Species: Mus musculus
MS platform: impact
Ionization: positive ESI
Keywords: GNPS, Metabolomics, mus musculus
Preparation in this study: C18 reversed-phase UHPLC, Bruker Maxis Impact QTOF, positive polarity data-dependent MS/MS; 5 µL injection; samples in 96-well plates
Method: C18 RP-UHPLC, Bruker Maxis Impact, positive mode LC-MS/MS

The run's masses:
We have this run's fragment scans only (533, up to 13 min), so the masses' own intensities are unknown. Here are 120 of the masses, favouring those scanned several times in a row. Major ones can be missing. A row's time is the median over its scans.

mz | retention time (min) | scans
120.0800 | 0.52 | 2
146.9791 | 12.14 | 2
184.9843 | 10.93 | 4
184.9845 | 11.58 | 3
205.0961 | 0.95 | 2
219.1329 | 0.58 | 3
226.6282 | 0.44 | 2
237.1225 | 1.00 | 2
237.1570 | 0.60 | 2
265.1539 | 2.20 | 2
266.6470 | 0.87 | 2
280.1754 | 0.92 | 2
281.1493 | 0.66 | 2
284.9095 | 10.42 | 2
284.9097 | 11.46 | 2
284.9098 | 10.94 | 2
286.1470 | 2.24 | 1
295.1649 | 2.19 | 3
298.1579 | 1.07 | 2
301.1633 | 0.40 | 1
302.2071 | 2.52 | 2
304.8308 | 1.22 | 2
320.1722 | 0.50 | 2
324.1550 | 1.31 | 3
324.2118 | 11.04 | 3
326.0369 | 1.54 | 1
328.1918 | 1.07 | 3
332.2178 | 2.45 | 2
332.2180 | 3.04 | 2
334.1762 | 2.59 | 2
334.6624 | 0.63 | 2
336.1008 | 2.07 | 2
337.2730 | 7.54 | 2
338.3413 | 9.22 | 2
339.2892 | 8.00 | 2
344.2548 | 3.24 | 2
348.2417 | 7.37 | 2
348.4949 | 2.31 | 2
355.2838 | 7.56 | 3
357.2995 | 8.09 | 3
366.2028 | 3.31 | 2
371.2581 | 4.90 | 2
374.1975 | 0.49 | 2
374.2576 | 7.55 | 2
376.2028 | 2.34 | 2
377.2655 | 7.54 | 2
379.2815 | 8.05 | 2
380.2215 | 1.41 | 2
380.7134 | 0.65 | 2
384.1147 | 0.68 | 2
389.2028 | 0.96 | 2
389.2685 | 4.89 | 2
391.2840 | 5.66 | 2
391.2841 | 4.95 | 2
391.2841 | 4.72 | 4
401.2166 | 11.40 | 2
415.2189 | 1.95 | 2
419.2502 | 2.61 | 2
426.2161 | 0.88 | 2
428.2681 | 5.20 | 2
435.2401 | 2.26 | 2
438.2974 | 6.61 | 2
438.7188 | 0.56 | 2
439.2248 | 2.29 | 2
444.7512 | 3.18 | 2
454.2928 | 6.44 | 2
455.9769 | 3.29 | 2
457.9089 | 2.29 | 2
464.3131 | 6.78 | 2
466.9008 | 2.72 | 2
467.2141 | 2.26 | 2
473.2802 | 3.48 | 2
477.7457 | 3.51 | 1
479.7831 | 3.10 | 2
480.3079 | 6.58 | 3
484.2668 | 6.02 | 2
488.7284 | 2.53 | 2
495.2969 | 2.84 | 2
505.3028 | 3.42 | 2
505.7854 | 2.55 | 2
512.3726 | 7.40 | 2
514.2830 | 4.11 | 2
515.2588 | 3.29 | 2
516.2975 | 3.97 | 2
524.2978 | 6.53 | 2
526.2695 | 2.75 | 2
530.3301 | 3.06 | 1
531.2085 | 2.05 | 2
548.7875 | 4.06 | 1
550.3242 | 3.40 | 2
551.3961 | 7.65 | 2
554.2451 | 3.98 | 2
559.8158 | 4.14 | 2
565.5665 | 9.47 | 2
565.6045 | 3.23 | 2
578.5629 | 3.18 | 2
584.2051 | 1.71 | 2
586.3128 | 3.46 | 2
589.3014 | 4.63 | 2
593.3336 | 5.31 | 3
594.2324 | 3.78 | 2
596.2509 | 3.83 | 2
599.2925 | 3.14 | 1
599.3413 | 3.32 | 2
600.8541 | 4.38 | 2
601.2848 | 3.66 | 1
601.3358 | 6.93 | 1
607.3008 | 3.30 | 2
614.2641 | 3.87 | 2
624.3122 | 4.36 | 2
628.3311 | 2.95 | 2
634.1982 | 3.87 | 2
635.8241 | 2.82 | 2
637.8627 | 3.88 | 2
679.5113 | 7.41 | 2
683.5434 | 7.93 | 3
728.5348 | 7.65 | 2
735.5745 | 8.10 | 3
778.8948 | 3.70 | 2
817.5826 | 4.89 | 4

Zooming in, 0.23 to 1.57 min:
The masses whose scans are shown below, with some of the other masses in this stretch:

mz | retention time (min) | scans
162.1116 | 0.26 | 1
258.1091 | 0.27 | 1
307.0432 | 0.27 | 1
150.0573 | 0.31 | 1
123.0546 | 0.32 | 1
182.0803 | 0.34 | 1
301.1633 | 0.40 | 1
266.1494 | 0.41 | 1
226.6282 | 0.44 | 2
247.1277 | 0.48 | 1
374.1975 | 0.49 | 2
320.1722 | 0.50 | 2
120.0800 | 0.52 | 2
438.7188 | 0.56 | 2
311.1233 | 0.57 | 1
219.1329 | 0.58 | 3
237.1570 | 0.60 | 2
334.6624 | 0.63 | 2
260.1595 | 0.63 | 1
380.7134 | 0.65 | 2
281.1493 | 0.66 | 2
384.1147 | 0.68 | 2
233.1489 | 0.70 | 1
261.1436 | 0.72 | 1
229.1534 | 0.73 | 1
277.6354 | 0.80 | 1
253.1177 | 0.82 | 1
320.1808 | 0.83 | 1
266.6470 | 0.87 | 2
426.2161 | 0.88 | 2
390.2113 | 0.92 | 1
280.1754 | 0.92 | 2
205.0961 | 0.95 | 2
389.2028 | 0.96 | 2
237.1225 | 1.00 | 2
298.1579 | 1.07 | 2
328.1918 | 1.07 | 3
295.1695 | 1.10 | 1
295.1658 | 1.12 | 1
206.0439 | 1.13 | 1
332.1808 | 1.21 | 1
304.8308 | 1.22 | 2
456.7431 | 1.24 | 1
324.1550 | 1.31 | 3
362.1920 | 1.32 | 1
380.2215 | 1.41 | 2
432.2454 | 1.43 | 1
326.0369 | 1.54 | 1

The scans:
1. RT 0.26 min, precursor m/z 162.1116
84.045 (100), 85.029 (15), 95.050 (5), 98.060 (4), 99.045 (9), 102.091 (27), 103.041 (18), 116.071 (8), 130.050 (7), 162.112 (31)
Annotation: Tentative composition C7H16NO3+. This scan alone may not settle the call.

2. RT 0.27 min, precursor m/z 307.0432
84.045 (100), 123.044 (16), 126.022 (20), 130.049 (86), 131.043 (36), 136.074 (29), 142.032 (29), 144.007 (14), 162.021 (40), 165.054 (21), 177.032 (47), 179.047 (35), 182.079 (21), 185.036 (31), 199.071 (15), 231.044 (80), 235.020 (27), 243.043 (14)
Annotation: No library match. No formula scored well. By mass alone: 130.049 C5H8NO3+, 123.044 C7H7O2+, 84.045 C4H6NO+. Commonly read as 84.045 (glutamate or glutamine fragment), though other structures fit.

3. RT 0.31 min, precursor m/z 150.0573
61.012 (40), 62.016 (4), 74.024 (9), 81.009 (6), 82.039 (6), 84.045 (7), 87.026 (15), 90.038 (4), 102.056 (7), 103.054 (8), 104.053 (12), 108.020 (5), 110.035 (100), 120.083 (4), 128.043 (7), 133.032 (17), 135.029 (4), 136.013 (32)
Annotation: Ion formula C5H12NO2S+; adduct and structure open. This scan alone may not settle the call. Some main peaks are unassigned, so the spectrum may be mixed.

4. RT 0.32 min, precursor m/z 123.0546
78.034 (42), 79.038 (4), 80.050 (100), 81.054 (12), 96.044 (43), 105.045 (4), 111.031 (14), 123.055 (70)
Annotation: [M+H]+ of C6H6N2O, probably Nicotinamide, NC(=O)c1cccnc1. (p = 0.79). Class: Pyridines and derivatives. This scan alone may not settle the call.
Peaks:
  80.050: C5H6N+ (HNCO lost)
  96.044: C5H6NO+ (HCN lost)
  123.055: precursor
Ranked candidates for C6H6N2O [M+H]+:
  Nicotinamide, NC(=O)c1cccnc1 (79%)
  other (21%)

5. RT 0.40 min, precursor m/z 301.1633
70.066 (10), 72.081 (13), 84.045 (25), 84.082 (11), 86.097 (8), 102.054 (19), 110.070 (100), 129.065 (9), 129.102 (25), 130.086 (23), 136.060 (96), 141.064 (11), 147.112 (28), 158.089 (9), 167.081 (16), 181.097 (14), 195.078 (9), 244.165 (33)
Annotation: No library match. No formula scored well. By mass alone: 167.081 C8H11N2O2+, 147.112 C6H15N2O2+, 130.086 C6H12NO2+, 129.102 C6H13N2O+, 129.065 C5H9N2O2+, 110.070 C5H8N3+, 102.054 C4H8NO2+. Commonly read as 110.070 (histidine immonium), though other structures fit.

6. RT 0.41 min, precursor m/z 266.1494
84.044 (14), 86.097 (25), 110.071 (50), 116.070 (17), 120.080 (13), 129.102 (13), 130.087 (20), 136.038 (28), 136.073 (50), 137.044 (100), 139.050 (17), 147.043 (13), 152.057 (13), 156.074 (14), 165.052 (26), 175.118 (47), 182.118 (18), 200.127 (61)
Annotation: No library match. No formula scored well. By mass alone: 129.102 C6H13N2O+, 116.070 C5H10NO2+, 84.044 C4H6NO+.

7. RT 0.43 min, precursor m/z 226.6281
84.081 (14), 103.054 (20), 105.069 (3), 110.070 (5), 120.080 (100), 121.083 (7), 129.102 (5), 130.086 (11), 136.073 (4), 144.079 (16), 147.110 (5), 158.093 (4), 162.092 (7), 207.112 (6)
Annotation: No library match. No formula scored well.

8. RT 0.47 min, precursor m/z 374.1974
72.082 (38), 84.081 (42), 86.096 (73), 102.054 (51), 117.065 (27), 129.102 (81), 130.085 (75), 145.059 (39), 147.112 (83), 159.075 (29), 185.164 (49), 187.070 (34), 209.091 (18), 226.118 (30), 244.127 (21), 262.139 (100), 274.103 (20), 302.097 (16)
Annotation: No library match. No formula scored well. By mass alone: 159.075 C6H11N2O3+, 147.112 C6H15N2O2+, 129.102 C6H13N2O+, 117.065 C4H9N2O2+, 102.054 C4H8NO2+, 86.096 C5H12N+, 84.081 C5H10N+. Commonly read as 86.096 (leucine or isoleucine immonium), 84.081 (lysine or pipecolate immonium), though other structures fit.

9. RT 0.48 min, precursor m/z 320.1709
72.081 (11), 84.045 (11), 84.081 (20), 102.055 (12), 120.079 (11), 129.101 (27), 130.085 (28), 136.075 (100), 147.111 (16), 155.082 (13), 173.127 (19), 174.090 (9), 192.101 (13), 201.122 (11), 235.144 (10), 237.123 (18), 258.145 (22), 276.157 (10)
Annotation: Tentative composition C14H26NO7+. The call may need more than this one scan. (p = 0.74).
Peaks:
  72.081: C4H10N+
  84.081: C5H10N+
  102.055: C4H8NO2+
  130.085: C6H12NO2+ (C8H14O5 lost)
  136.075: C8H10NO+
  174.090: C11H12NO+
  192.101: C11H14NO2+

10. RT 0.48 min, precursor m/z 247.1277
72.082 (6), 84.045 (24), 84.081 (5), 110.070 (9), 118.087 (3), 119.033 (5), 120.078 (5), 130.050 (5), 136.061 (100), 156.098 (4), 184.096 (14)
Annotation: Ion formula C10H19N2O5+; adduct and structure open. This scan alone may not settle the call.

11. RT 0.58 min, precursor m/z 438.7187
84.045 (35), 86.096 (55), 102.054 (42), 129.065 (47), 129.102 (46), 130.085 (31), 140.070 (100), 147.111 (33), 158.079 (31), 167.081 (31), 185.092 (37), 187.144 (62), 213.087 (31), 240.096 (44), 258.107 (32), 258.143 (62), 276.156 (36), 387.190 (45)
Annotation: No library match. No formula scored well. By mass alone: 147.111 C6H15N2O2+, 129.102 C6H13N2O+, 129.065 C5H9N2O2+, 102.054 C4H8NO2+, 86.096 C5H12N+. Commonly read as 86.096 (leucine or isoleucine immonium), though other structures fit.

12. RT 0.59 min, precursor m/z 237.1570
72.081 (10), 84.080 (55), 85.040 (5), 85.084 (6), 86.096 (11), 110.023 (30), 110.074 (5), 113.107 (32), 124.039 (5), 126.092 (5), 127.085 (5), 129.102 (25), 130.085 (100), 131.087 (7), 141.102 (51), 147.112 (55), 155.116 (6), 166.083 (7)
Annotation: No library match. No formula scored well. By mass alone: 147.112 C6H15N2O2+, 141.102 C7H13N2O+, 129.102 C6H13N2O+, 113.107 C6H13N2+, 86.096 C5H12N+, 85.040 C3H5N2O+, 84.080 C5H10N+, 72.081 C4H10N+. Commonly read as 84.080 (lysine or pipecolate immonium), though other structures fit.

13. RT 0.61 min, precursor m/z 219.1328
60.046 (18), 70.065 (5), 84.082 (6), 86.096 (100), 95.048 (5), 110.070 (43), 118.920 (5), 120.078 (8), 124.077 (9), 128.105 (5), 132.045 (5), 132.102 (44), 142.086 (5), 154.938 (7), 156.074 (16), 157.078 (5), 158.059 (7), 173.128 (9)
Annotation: Tentative composition C9H19N2O4+. (p = 0.66). Class: Carboxylic acids and derivatives.
Peaks:
  70.065: C4H8N+ (C5H11NO4 lost)
  86.096: C5H12N+ (C4H7NO4 lost)
  95.048: C6H7O+
  128.105: C7H14NO+ (C2H5NO3 lost)
  132.102: C6H14NO2+ (C3H5NO2 lost)
  142.086: C7H12NO2+ (C2H7NO2 lost)
  173.128: C8H17N2O2+ (CH2O2 lost)

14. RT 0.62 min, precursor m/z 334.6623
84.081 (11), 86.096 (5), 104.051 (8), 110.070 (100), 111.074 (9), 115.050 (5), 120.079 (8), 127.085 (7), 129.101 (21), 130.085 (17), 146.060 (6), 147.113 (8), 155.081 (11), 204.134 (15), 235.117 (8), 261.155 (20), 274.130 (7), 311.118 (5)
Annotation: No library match. No formula scored well. By mass alone: 110.070 C5H8N3+, 86.096 C5H12N+. Commonly read as 110.070 (histidine immonium), though other structures fit.

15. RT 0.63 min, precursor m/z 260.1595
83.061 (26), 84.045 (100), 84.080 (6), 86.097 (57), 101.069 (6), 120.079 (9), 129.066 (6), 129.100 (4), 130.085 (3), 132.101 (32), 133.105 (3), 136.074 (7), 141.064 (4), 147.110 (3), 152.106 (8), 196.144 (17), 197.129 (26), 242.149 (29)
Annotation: [M+H]+ of C11H21N3O4; a weak lead is Gln-Leu, CC(C)CC(NC(=O)C(N)CCC(N)=O)C(=O)O or something close to it. (p = 0.54). Class: Carboxylic acids and derivatives.
Peaks:
  83.061: C4H7N2+ (C7H15NO4 lost)
  84.045: C4H6NO+ (C7H16N2O3 lost)
  84.080: C5H10N+ (C6H12N2O4 lost)
  86.097: C5H12N+ (C6H10N2O4 lost)
  129.066: C5H9N2O2+ (C6H13NO2 lost)
  132.101: C6H14NO2+ (C5H8N2O2 lost)
  152.106: C9H14NO+ (C2H8N2O3 lost)
  196.144: C10H18N3O+ (CH2O2 + H2O lost)
  242.149: C11H20N3O3+ (H2O lost)

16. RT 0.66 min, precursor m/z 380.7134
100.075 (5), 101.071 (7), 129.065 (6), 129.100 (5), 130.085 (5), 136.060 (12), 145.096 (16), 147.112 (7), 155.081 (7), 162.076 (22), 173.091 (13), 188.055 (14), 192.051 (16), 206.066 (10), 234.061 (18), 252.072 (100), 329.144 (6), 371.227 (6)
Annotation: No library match. No formula scored well. By mass alone: 173.091 C7H13N2O3+, 155.081 C7H11N2O2+, 147.112 C6H15N2O2+, 145.096 C6H13N2O2+, 129.065 C5H9N2O2+, 101.071 C4H9N2O+.

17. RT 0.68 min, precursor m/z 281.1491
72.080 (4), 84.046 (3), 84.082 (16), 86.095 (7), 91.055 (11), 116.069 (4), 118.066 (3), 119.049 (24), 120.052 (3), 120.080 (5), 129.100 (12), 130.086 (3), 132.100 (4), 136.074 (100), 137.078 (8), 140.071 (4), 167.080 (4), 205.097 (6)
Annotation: Likely formula C14H20N2O4 ([M+H]+, ion C14H21N2O4+). (p = 0.92). Class: Carboxylic acids and derivatives. This scan alone may not settle the call.
Peaks:
  86.095: C5H12N+ (C9H9NO4 lost)
  91.055: C7H7+ (C7H14N2O4 lost)
  119.049: C8H7O+ (C6H14N2O3 lost)
  136.074: C8H10NO+ (C6H11NO3 lost)

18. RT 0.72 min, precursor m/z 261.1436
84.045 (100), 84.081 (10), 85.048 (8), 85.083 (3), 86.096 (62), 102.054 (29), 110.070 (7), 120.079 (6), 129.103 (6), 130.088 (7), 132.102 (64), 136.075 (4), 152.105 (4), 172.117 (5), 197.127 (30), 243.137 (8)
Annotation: Likely formula C11H20N2O5 ([M+H]+, ion C11H21N2O5+). (p = 0.72). Class: Carboxylic acids and derivatives. This scan alone may not settle the call.
Peaks:
  84.045: C4H6NO+ (C7H15NO4 lost)
  84.081: C5H10N+ (C6H11NO5 lost)
  86.096: C5H12N+ (C6H9NO5 lost)
  102.054: C4H8NO2+ (C7H13NO3 lost)
  132.102: C6H14NO2+ (C5H7NO3 lost)
  136.075: C8H10NO+
  197.127: C10H17N2O2+ (CH2O2 + H2O lost)
Ranked candidates for C11H20N2O5 [M+H]+:
  Glu-Leu, CC(C)CC(NC(=O)C(N)CCC(=O)O)C(=O)O (17%)
  gamma-Glu-Ile, CCC(C)C(NC(=O)CCC(N)C(=O)O)C(=O)O (6%)
  gamma-Glutamylleucine, CC(C)CC(NC(=O)CCC(N)C(=O)O)C(=O)O (3%)
  2-[(2-amino-4-carboxybutanoyl)amino]hexanoic acid, CCCCC(NC(=O)C(N)CCC(=O)O)C(=O)O (3%)
  glutamylisoleucine, CCC(C)C(NC(=O)C(N)CCC(=O)O)C(=O)O (3%)
  other (68%)

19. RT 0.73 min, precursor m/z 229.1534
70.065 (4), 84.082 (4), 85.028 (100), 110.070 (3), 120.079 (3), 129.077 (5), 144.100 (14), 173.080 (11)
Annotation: Likely formula C11H20N2O3 ([M+H]+, ion C11H21N2O3+). This scan alone may not settle the call. (p = 0.73).
Peaks:
  85.028: C4H5O2+ (C7H16N2O lost)
  144.100: C7H14NO2+ (C4H7NO lost)

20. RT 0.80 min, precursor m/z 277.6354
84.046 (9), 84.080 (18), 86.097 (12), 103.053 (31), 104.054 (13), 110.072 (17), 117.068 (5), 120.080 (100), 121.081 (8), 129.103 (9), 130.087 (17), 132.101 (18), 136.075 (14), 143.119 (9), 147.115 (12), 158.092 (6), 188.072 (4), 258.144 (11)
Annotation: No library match. No formula scored well.

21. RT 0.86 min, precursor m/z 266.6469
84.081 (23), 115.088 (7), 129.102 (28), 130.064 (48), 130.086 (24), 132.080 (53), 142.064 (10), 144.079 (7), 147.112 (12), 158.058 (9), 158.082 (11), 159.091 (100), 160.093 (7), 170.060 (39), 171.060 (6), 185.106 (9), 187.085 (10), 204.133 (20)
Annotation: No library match. No formula scored well.

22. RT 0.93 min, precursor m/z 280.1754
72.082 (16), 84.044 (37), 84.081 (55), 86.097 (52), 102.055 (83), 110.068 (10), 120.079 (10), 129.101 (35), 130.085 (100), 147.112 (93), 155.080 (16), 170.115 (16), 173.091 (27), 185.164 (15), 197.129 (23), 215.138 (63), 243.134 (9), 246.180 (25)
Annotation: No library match. No formula scored well. By mass alone: 147.112 C6H15N2O2+, 102.055 C4H8NO2+, 86.097 C5H12N+, 84.081 C5H10N+. Commonly read as 86.097 (leucine or isoleucine immonium), 84.081 (lysine or pipecolate immonium), though other structures fit.

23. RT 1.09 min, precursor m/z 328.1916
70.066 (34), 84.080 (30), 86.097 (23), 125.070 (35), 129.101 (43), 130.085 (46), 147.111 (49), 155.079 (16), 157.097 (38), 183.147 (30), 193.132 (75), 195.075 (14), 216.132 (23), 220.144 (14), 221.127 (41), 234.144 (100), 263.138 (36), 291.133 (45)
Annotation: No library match. No formula scored well. By mass alone: 84.080 C5H10N+. Commonly read as 84.080 (lysine or pipecolate immonium), though other structures fit.

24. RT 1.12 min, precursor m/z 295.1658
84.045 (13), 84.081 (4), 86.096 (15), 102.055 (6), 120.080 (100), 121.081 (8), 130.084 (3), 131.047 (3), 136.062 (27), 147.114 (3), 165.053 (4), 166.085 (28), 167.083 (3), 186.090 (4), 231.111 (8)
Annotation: Likely formula C15H22N2O4 ([M+H]+, ion C15H23N2O4+). (p = 0.80). Class: Carboxylic acids and derivatives.
Peaks:
  84.045: C4H6NO+
  86.096: C5H12N+
  102.055: C4H8NO2+ (C11H15NO2 lost)
  136.062: C7H8N2O+•
  165.053: C9H9O3+ (C6H14N2O lost)
  166.085: C9H12NO2+ (C6H11NO2 lost)
  186.090: C12H12NO+
  231.111: C13H15N2O2+
Ranked candidates for C15H22N2O4 [M+H]+:
  H-Leu-Tyr-OH, CC(C)CC(N)C(=O)NC(Cc1ccc(O)cc1)C(=O)O (12%)
  Ile-Tyr, CCC(C)C(N)C(=O)NC(Cc1ccc(O)cc1)C(=O)O (3%)
  other (85%)

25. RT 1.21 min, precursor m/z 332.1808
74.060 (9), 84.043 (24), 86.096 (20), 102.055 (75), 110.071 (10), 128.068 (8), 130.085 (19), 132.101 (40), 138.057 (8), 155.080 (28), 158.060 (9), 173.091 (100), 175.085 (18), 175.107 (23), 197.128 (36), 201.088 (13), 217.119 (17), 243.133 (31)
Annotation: Likely formula C14H25N3O6 ([M+H]+, ion C14H26N3O6+). (p = 0.81).
Peaks:
  74.060: C3H8NO+
  84.043: C4H6NO+
  86.096: C5H12N+
  102.055: C4H8NO2+
  110.071: C5H8N3+
  130.085: C6H12NO2+
  132.101: C6H14NO2+
  155.080: C7H11N2O2+ (C7H15NO4 lost)
  158.060: C10H8NO+
  173.091: C7H13N2O3+ (C7H13NO3 lost)
  175.085: C10H11N2O+
  175.107: C7H15N2O3+ (C7H11NO3 lost)
  197.128: C10H17N2O2+ (C4H9NO4 lost)
  201.088: C11H11N3O+•
  217.119: C12H15N3O+•
  243.133: C11H19N2O4+ (C3H7NO2 lost)

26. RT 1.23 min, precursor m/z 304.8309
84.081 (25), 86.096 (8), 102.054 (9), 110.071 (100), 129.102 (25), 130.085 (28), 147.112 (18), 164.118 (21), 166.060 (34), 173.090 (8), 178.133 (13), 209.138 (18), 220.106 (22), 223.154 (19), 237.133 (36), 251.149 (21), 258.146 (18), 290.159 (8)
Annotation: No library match. No formula scored well. By mass alone: 102.054 C4H8NO2+, 86.096 C5H12N+, 84.081 C5H10N+. Commonly read as 84.081 (lysine or pipecolate immonium), though other structures fit.

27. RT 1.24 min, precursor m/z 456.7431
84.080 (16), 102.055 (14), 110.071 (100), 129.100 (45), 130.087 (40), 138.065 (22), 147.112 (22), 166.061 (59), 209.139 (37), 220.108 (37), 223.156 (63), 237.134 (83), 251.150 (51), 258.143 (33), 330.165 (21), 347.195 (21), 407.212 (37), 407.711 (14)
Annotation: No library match. No formula scored well. By mass alone: 147.112 C6H15N2O2+, 138.065 C6H8N3O+, 102.055 C4H8NO2+, 84.080 C5H10N+. Commonly read as 84.080 (lysine or pipecolate immonium), though other structures fit.

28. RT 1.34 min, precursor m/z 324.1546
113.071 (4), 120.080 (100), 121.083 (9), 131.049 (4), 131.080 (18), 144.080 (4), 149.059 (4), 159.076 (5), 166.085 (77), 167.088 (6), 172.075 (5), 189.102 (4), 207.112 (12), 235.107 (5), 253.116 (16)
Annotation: [M+H]+ of C15H21N3O5; probably Ala-Ser-Phe, CC(N)C(=O)NC(CO)C(=O)NC(Cc1ccccc1)C(=O)O or a near isomer. (p = 0.77). Class: Polypeptides.
Peaks:
  113.071: C5H9N2O+
  131.049: C9H7O+ (C6H15N3O4 lost)
  131.080: C5H11N2O2+ (C10H11NO3 lost)
  144.080: C10H10N+ (C5H12N2O5 lost)
  149.059: C9H9O2+ (C6H13N3O3 lost)
  159.076: C6H11N2O3+ (C9H11NO2 lost)
  166.085: C9H12NO2+ (C6H10N2O3 lost)
  172.075: C11H10NO+ (C4H12N2O4 lost)
  207.112: C11H15N2O2+ (C4H7NO3 lost)
  235.107: C12H15N2O3+ (C3H7NO2 lost)
  253.116: C12H17N2O4+ (C3H5NO lost)

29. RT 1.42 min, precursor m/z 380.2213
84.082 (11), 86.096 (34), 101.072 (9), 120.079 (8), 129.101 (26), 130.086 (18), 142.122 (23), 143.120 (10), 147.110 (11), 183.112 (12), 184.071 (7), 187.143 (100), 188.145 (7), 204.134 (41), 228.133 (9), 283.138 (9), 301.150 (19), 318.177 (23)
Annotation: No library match. No formula scored well. By mass alone: 142.122 C8H16NO+, 130.086 C6H12NO2+, 86.096 C5H12N+.

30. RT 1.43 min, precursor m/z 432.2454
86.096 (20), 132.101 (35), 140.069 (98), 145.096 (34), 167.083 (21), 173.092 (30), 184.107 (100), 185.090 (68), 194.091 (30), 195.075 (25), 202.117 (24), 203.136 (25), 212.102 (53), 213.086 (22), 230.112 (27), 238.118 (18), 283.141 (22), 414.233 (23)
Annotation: Likely formula C18H33N5O7 ([M+H]+, ion C18H34N5O7+). (p = 0.95).
Peaks:
  86.096: C5H12N+
  132.101: C6H14NO2+
  140.069: C7H10NO2+
  145.096: C6H13N2O2+
  184.107: C8H14N3O2+
  185.090: C6H11N5O2+•
  194.091: C9H12N3O2+
  195.075: C9H11N2O3+
  202.117: C8H16N3O3+
  212.102: C9H14N3O3+
  213.086: C9H13N2O4+
  230.112: C9H16N3O4+
  238.118: C11H16N3O3+ (C7H18N2O4 lost)
  414.233: C18H32N5O6+ (H2O lost)
Ranked candidates for C18H33N5O7 [M+H]+:
  CC(C)CC(NC(=O)C(C)NC(=O)C(NC(=O)C(N)CCC(N)=O)C(C)O)C(=O)O (in silico) (9%)
  CCC(C)C(NC(=O)C(C)NC(=O)C(NC(=O)C(N)CCC(N)=O)C(C)O)C(=O)O (in silico) (5%)
  other (86%)

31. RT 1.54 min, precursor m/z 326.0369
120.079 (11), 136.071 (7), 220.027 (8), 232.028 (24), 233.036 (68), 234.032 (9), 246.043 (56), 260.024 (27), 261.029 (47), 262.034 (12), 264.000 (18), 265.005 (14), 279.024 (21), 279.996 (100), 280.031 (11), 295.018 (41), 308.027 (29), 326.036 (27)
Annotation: Ion formula C11H12N5O3S2+; adduct and structure open. (p = 0.95).
Peaks:
  220.027: C8H6N5OS+ (C3H6O2S lost)
  232.028: C9H6N5OS+ (C2H6O2S lost)
  234.032: C10H8N3O2S+ (CH4N2OS lost)
  246.043: C10H8N5OS+ (CH4O2S lost)
  260.024: C7H10N5O2S2+ (C4H2O lost)
  261.029: C10H7N5O2S+•
  264.000: C9H6N5OS2+ (C2H6O2 lost)
  279.024: C10H9N5OS2+•
  280.031: C10H10N5OS2+ (CH2O2 lost)
  295.018: C10H9N5O2S2+•
  308.027: C11H10N5O2S2+ (H2O lost)
  326.036: precursor

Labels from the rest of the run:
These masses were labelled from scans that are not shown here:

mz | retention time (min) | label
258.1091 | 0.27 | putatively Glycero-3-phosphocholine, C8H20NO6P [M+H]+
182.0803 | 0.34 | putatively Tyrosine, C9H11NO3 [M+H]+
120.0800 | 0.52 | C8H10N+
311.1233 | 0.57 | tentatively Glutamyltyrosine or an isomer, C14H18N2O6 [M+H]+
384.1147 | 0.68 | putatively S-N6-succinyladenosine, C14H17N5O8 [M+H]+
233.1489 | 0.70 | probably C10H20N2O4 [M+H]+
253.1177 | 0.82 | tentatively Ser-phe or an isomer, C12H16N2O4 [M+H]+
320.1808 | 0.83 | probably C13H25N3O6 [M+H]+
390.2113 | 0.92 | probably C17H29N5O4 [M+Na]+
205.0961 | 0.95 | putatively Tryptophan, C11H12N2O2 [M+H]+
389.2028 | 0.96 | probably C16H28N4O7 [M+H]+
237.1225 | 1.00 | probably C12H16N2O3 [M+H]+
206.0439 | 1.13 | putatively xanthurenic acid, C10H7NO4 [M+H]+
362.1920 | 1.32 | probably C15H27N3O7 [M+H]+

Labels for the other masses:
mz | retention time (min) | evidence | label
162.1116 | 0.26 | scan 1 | tentatively C7H16NO3+
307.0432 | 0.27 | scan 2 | unassigned
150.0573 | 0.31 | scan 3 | probably C5H12NO2S+ (the spectrum may be mixed)
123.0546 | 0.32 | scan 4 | likely Nicotinamide, C6H6N2O [M+H]+
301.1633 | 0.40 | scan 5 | unassigned
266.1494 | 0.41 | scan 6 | unassigned
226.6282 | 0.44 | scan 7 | unassigned
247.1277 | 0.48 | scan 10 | probably C10H19N2O5+
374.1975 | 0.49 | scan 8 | unassigned
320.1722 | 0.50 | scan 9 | tentatively C14H26NO7+
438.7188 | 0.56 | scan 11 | unassigned
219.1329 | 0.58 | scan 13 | tentatively C9H19N2O4+
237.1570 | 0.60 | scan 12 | unassigned
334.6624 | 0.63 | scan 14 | unassigned
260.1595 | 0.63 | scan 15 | tentatively Gln-Leu or an isomer, C11H21N3O4 [M+H]+
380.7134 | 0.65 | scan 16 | unassigned
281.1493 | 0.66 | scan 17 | probably C14H20N2O4 [M+H]+
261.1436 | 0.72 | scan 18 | probably C11H20N2O5 [M+H]+
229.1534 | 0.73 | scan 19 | probably C11H20N2O3 [M+H]+
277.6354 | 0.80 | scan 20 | unassigned
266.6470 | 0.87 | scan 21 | unassigned
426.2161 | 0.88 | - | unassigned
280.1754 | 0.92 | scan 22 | unassigned
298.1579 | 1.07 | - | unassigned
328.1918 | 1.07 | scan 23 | unassigned
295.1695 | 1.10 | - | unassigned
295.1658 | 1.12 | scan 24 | probably C15H22N2O4 [M+H]+
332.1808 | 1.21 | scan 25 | probably C14H25N3O6 [M+H]+
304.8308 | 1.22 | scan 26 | unassigned
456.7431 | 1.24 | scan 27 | unassigned
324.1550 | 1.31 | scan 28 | likely Ala-Ser-Phe or an isomer, C15H21N3O5 [M+H]+
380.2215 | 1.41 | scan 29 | unassigned
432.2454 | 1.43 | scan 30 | probably C18H33N5O7 [M+H]+
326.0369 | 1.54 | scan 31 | C11H12N5O3S2+